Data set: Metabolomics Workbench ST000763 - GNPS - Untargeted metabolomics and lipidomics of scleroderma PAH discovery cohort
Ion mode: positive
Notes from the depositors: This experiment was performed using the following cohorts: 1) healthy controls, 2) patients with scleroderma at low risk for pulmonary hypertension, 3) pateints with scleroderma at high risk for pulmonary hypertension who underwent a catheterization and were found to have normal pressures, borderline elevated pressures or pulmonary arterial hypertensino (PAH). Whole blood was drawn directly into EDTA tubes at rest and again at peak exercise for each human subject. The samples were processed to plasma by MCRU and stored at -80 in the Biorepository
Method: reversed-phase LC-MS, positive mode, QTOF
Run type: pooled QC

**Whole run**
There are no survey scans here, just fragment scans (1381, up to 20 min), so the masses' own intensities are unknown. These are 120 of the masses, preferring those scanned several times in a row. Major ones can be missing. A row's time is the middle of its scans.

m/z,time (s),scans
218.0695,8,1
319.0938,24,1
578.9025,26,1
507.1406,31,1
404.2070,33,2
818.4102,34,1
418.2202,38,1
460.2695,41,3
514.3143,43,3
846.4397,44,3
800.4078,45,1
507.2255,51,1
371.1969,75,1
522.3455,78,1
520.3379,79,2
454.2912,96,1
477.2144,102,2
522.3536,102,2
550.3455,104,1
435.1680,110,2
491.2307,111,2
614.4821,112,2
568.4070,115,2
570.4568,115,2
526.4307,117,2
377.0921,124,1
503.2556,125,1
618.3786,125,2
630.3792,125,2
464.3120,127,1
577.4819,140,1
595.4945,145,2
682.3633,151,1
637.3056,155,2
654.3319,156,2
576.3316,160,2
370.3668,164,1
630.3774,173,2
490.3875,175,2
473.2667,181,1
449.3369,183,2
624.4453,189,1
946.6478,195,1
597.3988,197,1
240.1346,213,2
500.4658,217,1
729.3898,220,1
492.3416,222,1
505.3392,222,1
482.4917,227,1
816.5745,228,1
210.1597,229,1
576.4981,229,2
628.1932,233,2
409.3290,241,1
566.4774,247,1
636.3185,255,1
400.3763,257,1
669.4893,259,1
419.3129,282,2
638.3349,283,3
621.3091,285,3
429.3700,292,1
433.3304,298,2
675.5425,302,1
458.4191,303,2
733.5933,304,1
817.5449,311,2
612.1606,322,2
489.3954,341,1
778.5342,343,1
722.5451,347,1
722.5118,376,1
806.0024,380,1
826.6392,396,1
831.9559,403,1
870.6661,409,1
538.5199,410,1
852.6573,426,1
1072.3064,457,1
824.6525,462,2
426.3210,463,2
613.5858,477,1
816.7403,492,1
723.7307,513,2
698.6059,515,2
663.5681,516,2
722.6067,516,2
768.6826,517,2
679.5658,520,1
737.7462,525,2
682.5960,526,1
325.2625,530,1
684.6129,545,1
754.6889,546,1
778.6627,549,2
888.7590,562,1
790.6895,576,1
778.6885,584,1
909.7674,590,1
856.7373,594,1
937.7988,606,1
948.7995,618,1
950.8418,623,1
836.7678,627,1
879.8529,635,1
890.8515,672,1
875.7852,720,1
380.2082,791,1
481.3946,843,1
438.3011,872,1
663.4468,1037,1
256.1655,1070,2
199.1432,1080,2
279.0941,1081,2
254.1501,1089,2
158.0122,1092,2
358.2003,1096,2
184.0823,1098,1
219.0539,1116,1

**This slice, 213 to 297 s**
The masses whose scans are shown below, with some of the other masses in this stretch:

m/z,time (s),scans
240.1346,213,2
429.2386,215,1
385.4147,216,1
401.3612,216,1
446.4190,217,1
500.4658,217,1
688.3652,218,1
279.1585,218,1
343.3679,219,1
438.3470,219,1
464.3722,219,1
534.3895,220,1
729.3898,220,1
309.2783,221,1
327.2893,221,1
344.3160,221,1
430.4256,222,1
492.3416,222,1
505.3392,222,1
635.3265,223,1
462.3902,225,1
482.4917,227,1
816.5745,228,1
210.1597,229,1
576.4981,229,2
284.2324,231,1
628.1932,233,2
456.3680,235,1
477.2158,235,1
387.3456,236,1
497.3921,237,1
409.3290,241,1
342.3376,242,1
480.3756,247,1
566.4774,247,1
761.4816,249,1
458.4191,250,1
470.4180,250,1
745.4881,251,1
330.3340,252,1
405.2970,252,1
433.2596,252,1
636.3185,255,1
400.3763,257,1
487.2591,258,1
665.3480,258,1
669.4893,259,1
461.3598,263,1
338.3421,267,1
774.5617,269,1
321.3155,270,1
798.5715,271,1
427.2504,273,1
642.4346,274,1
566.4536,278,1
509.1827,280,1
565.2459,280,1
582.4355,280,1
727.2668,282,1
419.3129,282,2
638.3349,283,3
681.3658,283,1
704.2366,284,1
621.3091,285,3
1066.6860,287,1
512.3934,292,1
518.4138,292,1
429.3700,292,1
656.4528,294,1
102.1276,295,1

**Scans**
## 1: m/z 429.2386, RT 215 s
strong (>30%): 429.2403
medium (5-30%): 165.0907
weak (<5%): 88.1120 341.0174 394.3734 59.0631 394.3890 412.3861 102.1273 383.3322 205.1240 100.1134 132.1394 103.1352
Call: Low-mass fragments fit 132.1394 C7H18NO+, 102.1273 C6H16N+, 100.1134 C6H14N+, 88.1120 C5H14N+. Tentative formulas, best first: C24H33N2O5+ 0.15.

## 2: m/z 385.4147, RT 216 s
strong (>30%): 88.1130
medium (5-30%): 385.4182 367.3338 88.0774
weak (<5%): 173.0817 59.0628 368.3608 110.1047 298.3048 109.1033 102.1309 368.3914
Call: Low-mass fragments fit 88.1130 C5H14N+. Tentative formulas, best first: C24H53N2O+ 0.27.

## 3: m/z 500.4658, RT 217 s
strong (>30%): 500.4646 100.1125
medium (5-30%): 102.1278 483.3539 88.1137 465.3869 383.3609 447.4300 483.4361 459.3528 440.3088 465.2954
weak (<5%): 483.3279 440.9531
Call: Best ion formula, uncertain: C30H62NO4+.

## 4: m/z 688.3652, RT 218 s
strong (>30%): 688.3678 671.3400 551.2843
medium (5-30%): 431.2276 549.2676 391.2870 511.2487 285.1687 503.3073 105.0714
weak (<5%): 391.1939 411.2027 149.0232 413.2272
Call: Precursor loses NH3 to 671.3400. Tentative formulas, best first: C41H51FNO7+ 0.11.

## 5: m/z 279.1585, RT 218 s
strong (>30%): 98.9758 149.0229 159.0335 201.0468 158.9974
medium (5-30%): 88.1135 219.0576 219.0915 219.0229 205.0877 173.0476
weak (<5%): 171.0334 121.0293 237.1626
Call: Best ion formula, uncertain: C16H23O4+. May be an in-source fragment. Much of the strong signal is not assigned to this ion.

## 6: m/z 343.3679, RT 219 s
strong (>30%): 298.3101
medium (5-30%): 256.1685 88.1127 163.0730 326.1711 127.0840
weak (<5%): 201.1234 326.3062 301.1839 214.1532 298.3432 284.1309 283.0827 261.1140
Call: Precursor loses C2H7N to 298.3101. Low-mass fragments fit 88.1127 C5H14N+. Tentative formulas, best first: C21H47N2O+ 0.12.

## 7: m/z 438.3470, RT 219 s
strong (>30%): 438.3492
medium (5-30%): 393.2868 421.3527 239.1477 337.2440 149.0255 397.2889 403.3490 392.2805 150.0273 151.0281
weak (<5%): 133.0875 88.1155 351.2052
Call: Best ion formula, uncertain: C26H46NO4+. The selected precursor is its M+2 isotope peak.

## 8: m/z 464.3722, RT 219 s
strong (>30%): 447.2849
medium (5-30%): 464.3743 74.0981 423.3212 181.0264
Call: Best ion formula, uncertain: C28H50NO4+. A better scan would help confirm this. Much of the strong signal is not assigned to this ion.

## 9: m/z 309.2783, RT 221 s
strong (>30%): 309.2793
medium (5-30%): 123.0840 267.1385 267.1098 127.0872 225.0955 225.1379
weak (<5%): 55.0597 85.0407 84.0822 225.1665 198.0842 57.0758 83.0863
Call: Low-mass fragments fit 85.0407 C3H5N2O+, 83.0863 C6H11+.

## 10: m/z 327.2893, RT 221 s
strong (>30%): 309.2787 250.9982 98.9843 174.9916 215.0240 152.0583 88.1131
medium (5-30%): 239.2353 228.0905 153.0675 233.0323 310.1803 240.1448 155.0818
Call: Best ion formula, uncertain: C20H39O3+. The call may need more than this one scan.

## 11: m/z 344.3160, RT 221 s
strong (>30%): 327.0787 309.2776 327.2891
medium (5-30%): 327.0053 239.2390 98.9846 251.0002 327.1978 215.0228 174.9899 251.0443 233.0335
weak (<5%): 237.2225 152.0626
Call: Best ion formula, uncertain: C20H42NO3+.

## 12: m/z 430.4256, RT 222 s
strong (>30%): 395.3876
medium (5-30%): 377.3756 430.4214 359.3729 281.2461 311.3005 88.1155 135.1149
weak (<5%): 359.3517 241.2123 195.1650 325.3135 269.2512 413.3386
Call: C26H56NO3+; most likely C26H52O3 as [M+NH4]+. No structure assigned. (p = 0.88). Likely class: Fatty Acyls. A better scan would help confirm this.
Fragment ions: m/z 359.3517 C22H47O3+ loss of C4H9N; m/z 377.3756 C26H49O+ loss of 2 H2O + NH3; m/z 395.3876 C26H51O2+ loss of H2O + NH3; m/z 430.4214 precursor
Structure candidates for C26H52O3 [M+NH4]+, most likely first: 0.05 18-hydroxyhexacosanoic acid, CCCCCCCCC(O)CCCCCCCCCCCCCCCCC(=O)O; 0.04 17-hydroxyhexacosanoic acid, CCCCCCCCCC(O)CCCCCCCCCCCCCCCC(=O)O; 0.04 16-hydroxyhexacosanoic acid, CCCCCCCCCCC(O)CCCCCCCCCCCCCCC(=O)O; 0.04 20-hydroxyhexacosanoic acid, CCCCCCC(O)CCCCCCCCCCCCCCCCCCC(=O)O; 0.04 9-hydroxyhexacosanoic acid, CCCCCCCCCCCCCCCCCC(O)CCCCCCCC(=O)O; 0.79 not listed

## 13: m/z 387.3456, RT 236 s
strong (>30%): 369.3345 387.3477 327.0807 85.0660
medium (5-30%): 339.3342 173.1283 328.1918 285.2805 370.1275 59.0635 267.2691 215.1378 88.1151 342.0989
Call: C23H47O4+; most likely C23H46O4 as [M+H]+. No structure assigned. (p = 0.96). Likely class: Fatty Acyls.
Fragment ions: m/z 85.0660 C5H9O+; m/z 267.2691 C18H35O+; m/z 285.2805 C18H37O2+; m/z 369.3345 C23H45O3+ loss of H2O; m/z 387.3477 precursor
Structure candidates for C23H46O4 [M+H]+, most likely first: 0.34 [3-hydroxy-2-(hydroxymethyl)-2-methylpropyl] octadecanoate, CCCCCCCCCCCCCCCCCC(=O)OCC(C)(CO)CO; 0.66 not listed

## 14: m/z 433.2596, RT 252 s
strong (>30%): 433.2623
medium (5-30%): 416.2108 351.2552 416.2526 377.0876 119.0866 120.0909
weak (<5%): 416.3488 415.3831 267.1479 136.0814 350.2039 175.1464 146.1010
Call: Low-mass fragments fit 119.0866 C9H11+.

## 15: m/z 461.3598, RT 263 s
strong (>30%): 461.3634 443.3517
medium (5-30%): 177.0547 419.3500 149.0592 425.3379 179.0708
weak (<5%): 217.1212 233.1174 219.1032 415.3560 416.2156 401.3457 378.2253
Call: Ion formula C29H49O4+; adduct and structure open. (p = 0.99). Likely class: Prenol lipids.
Fragment ions: m/z 149.0592 C9H9O2+; m/z 177.0547 C10H9O3+; m/z 179.0708 C10H11O3+; m/z 217.1212 C14H17O2+; m/z 419.3500 C27H47O3+ loss of C2H2O; m/z 443.3517 C29H47O3+ loss of H2O; m/z 461.3634 precursor
Structure candidates for C29H48O4 [M+H]+, most likely first: 0.27 Cc1c(C)c2c(c(C(=O)O)c1O)CCC(C)(CCCC(C)CCCC(C)CCCC(C)C)O2; 0.23 Cc1c(O)c(C)c(C(=O)O)c2c1CCC(C)(CCCC(C)CCCC(C)CCCC(C)C)O2; 0.05 Cc1c(O)c(C(=O)O)c(C)c2c1CCC(C)(CCCC(C)CCCC(C)CCCC(C)C)O2 (in silico); 0.04 CCCCCCCCCCCCCCCCC1(C)CCc2c(c(C)c(C)c(O)c2C(=O)O)O1; 0.41 not listed

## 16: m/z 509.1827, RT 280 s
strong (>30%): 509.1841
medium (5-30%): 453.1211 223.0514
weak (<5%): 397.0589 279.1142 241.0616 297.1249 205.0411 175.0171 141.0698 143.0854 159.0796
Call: Reads as metal adduct ion. (p = 0.66)

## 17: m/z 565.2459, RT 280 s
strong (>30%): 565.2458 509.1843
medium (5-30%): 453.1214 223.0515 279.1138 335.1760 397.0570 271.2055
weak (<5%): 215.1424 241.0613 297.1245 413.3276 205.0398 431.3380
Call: Best ion formula, uncertain: C29H43O7P2+. (p = 0.58).
Fragment ions: m/z 271.2055 C19H27O+; m/z 453.1214 C21H27O7P2+; m/z 509.1843 C25H35O7P2+ loss of C4H8; m/z 565.2458 precursor

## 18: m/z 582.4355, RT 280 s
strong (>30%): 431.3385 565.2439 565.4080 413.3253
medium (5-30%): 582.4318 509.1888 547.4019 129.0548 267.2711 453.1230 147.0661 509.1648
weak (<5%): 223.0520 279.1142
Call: Best ion formula, uncertain: C33H60NO7+. (p = 0.64).
Fragment ions: m/z 129.0548 C6H9O3+; m/z 147.0661 C6H11O4+; m/z 413.3253 C24H45O5+; m/z 431.3385 C24H47O6+; m/z 547.4019 C33H55O6+ loss of H2O + NH3; m/z 565.4080 C33H57O7+ loss of NH3; m/z 582.4318 precursor

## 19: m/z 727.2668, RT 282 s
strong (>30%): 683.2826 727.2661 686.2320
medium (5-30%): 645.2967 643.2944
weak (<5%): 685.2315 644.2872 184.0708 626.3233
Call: Precursor loses CO2 to 683.2826.

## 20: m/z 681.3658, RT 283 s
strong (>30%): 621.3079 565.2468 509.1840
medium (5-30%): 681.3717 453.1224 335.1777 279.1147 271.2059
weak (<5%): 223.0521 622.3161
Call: Tentative formulas, best first: C30H58NaO15+ 0.09.

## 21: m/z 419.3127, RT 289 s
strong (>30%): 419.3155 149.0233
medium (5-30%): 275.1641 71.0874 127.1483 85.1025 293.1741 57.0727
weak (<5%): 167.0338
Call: [M+H]+ of C26H42O4; probably Diisononyl phthalate, CC(C)CCCCCCOC(=O)c1ccccc1C(=O)OCCCCCCC(C)C or a near isomer. (p = 0.76).
Fragment ions: m/z 127.1483 C9H19+; m/z 149.0233 C8H5O3+; m/z 275.1641 C17H23O3+; m/z 293.1741 C17H25O4+; m/z 419.3155 precursor

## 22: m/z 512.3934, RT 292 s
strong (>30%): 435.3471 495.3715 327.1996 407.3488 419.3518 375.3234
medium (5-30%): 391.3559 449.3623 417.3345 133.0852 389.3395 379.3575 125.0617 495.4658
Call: Best ion formula, uncertain: C29H54NO6+. (p = 0.69).
Fragment ions: m/z 375.3234 C25H43O2+; m/z 379.3575 C25H47O2+; m/z 389.3395 C26H45O2+; m/z 391.3559 C26H47O2+; m/z 417.3345 C27H45O3+; m/z 419.3518 C27H47O3+ loss of C2H7NO3; m/z 435.3471 C27H47O4+ loss of C2H7NO2; m/z 449.3623 C28H49O4+ loss of CH5NO2; m/z 495.3715 C29H51O6+ loss of NH3

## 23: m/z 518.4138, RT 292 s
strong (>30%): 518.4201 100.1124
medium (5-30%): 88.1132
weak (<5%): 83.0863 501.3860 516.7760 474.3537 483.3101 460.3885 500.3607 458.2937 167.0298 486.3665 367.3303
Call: Tentative formulas, best first: C27H56N3O6+ 0.67. Under C27H56N3O6+: assigned ions: 474.3537 C24H48N3O6+, 100.1124 C6H14N+, 88.1132 C5H14N+, 83.0863 C6H11+.

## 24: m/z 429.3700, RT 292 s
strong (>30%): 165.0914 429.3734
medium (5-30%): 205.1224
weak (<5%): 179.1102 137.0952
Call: C29H49O2+; most likely C29H48O2 as [M+H]+. No structure assigned. (p = 0.84). Likely class: Prenol lipids.
Fragment ions: m/z 165.0914 C10H13O2+; m/z 205.1224 C13H17O2+; m/z 429.3734 precursor
Structure candidates for C29H48O2 [M+H]+, most likely first: 0.19 Cc1c(C)c2c(c(C)c1O)CCC(C)(C=CCC(C)CCCC(C)CCCC(C)C)O2; 0.05 Cc1c(C)c2c(c(C)c1O)CCC(C)(CCCC(C)CCCC(C)CCC1CC1C)O2; 0.04 C=C(C)C(CCC(C)CCCC(C)C)CCC1(C)CCc2c(C)c(O)c(C)c(C)c2O1; 0.03 CCCCCCCCCCCCCC=CCC1(C)CCc2c(C)c(O)c(C)c(C)c2O1; 0.69 not listed

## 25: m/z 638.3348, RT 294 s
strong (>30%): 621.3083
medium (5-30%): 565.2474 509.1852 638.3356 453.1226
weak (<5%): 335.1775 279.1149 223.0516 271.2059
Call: Best ion formula, uncertain: C33H54NO7P2+. (p = 0.59).
Fragment ions: m/z 453.1226 C21H27O7P2+; m/z 509.1852 C25H35O7P2+; m/z 565.2474 C29H43O7P2+ loss of C4H11N; m/z 621.3083 C33H51O7P2+ loss of NH3; m/z 638.3356 precursor
Structure candidates for C33H50O7P2 [M+NH4]+, most likely first: 0.39 CC(C)(C)c1ccc(OP2OCC3(CO2)COP(=O)(Oc2ccc(C(C)(C)C)cc2C(C)(C)C)OC3)c(C(C)(C)C)c1; 0.61 not listed

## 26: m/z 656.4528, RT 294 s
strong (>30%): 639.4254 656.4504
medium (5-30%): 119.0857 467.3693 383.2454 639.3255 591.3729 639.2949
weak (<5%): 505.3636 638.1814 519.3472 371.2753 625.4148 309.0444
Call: Precursor loses NH3 to 639.4254. Low-mass fragments fit 119.0857 C9H11+. Tentative formulas, best first: C34H67NNaO7S+ 0.17.

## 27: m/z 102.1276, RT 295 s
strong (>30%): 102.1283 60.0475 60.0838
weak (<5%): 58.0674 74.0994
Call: Best ion formula, uncertain: C6H16N+.

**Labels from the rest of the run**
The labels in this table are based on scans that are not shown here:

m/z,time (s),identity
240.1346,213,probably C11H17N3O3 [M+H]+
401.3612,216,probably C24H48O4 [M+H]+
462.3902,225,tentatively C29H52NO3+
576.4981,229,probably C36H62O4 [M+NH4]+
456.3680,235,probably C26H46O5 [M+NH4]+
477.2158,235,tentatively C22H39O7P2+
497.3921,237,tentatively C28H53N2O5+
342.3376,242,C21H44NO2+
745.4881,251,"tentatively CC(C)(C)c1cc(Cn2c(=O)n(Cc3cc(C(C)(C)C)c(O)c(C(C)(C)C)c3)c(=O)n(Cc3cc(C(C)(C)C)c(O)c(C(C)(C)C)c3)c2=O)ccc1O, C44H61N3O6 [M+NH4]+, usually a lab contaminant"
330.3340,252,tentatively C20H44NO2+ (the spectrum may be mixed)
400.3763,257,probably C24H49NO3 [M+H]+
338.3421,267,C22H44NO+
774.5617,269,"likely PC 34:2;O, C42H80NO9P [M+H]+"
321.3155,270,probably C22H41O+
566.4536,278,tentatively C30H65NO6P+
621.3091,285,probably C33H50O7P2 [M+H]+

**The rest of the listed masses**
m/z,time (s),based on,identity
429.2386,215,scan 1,unknown
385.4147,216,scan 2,unknown
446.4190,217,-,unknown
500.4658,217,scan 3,tentatively C30H62NO4+
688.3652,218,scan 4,unknown
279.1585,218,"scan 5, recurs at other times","tentatively C16H23O4+ (the spectrum may be mixed) (perhaps background, or a peak's tail)"
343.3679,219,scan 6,unknown
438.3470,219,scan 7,perhaps an isotope peak of C26H46NO4+
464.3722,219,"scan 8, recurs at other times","tentatively C28H50NO4+ (the spectrum may be mixed) (perhaps background, or a peak's tail)"
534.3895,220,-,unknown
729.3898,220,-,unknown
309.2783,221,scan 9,unknown
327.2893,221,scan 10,tentatively C20H39O3+
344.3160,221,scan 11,tentatively C20H42NO3+
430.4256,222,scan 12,probably C26H52O3 [M+NH4]+
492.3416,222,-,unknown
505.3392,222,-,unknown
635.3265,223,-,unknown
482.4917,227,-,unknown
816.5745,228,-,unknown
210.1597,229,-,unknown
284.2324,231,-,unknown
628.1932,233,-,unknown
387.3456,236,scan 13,probably C23H46O4 [M+H]+
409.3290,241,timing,probably [M+Na]+ of the molecule that gives 387.3456 (C23H46O4)
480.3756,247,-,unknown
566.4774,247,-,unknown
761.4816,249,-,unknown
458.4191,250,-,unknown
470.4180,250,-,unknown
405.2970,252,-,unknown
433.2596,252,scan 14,unknown
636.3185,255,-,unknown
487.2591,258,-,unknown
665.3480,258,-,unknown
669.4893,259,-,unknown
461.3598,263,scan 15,C29H49O4+
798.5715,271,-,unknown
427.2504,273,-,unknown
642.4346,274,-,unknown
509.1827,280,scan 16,probably a metal adduct ion
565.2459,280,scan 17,tentatively C29H43O7P2+
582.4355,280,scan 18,tentatively C33H60NO7+
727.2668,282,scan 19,unknown
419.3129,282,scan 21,"likely Diisononyl phthalate or an isomer, C26H42O4 [M+H]+, usually a lab contaminant"
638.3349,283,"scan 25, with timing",probably [M+NH4]+ of the molecule that gives 621.3091 (C33H50O7P2)
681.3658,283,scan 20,unknown
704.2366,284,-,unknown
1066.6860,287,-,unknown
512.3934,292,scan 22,tentatively C29H54NO6+
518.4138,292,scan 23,unknown
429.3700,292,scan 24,probably C29H48O2 [M+H]+
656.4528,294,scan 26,unknown
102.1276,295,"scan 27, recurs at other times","tentatively C6H16N+ (perhaps background, or a peak's tail)"

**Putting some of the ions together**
- At 236 s, 2 masses probably come from one molecule, C23H46O4: 387.3456 [M+H]+ and 409.3290 [M+Na]+.
- At 285 s, 2 masses probably come from one molecule, C33H50O7P2: 621.3091 [M+H]+ and 638.3349 [M+NH4]+.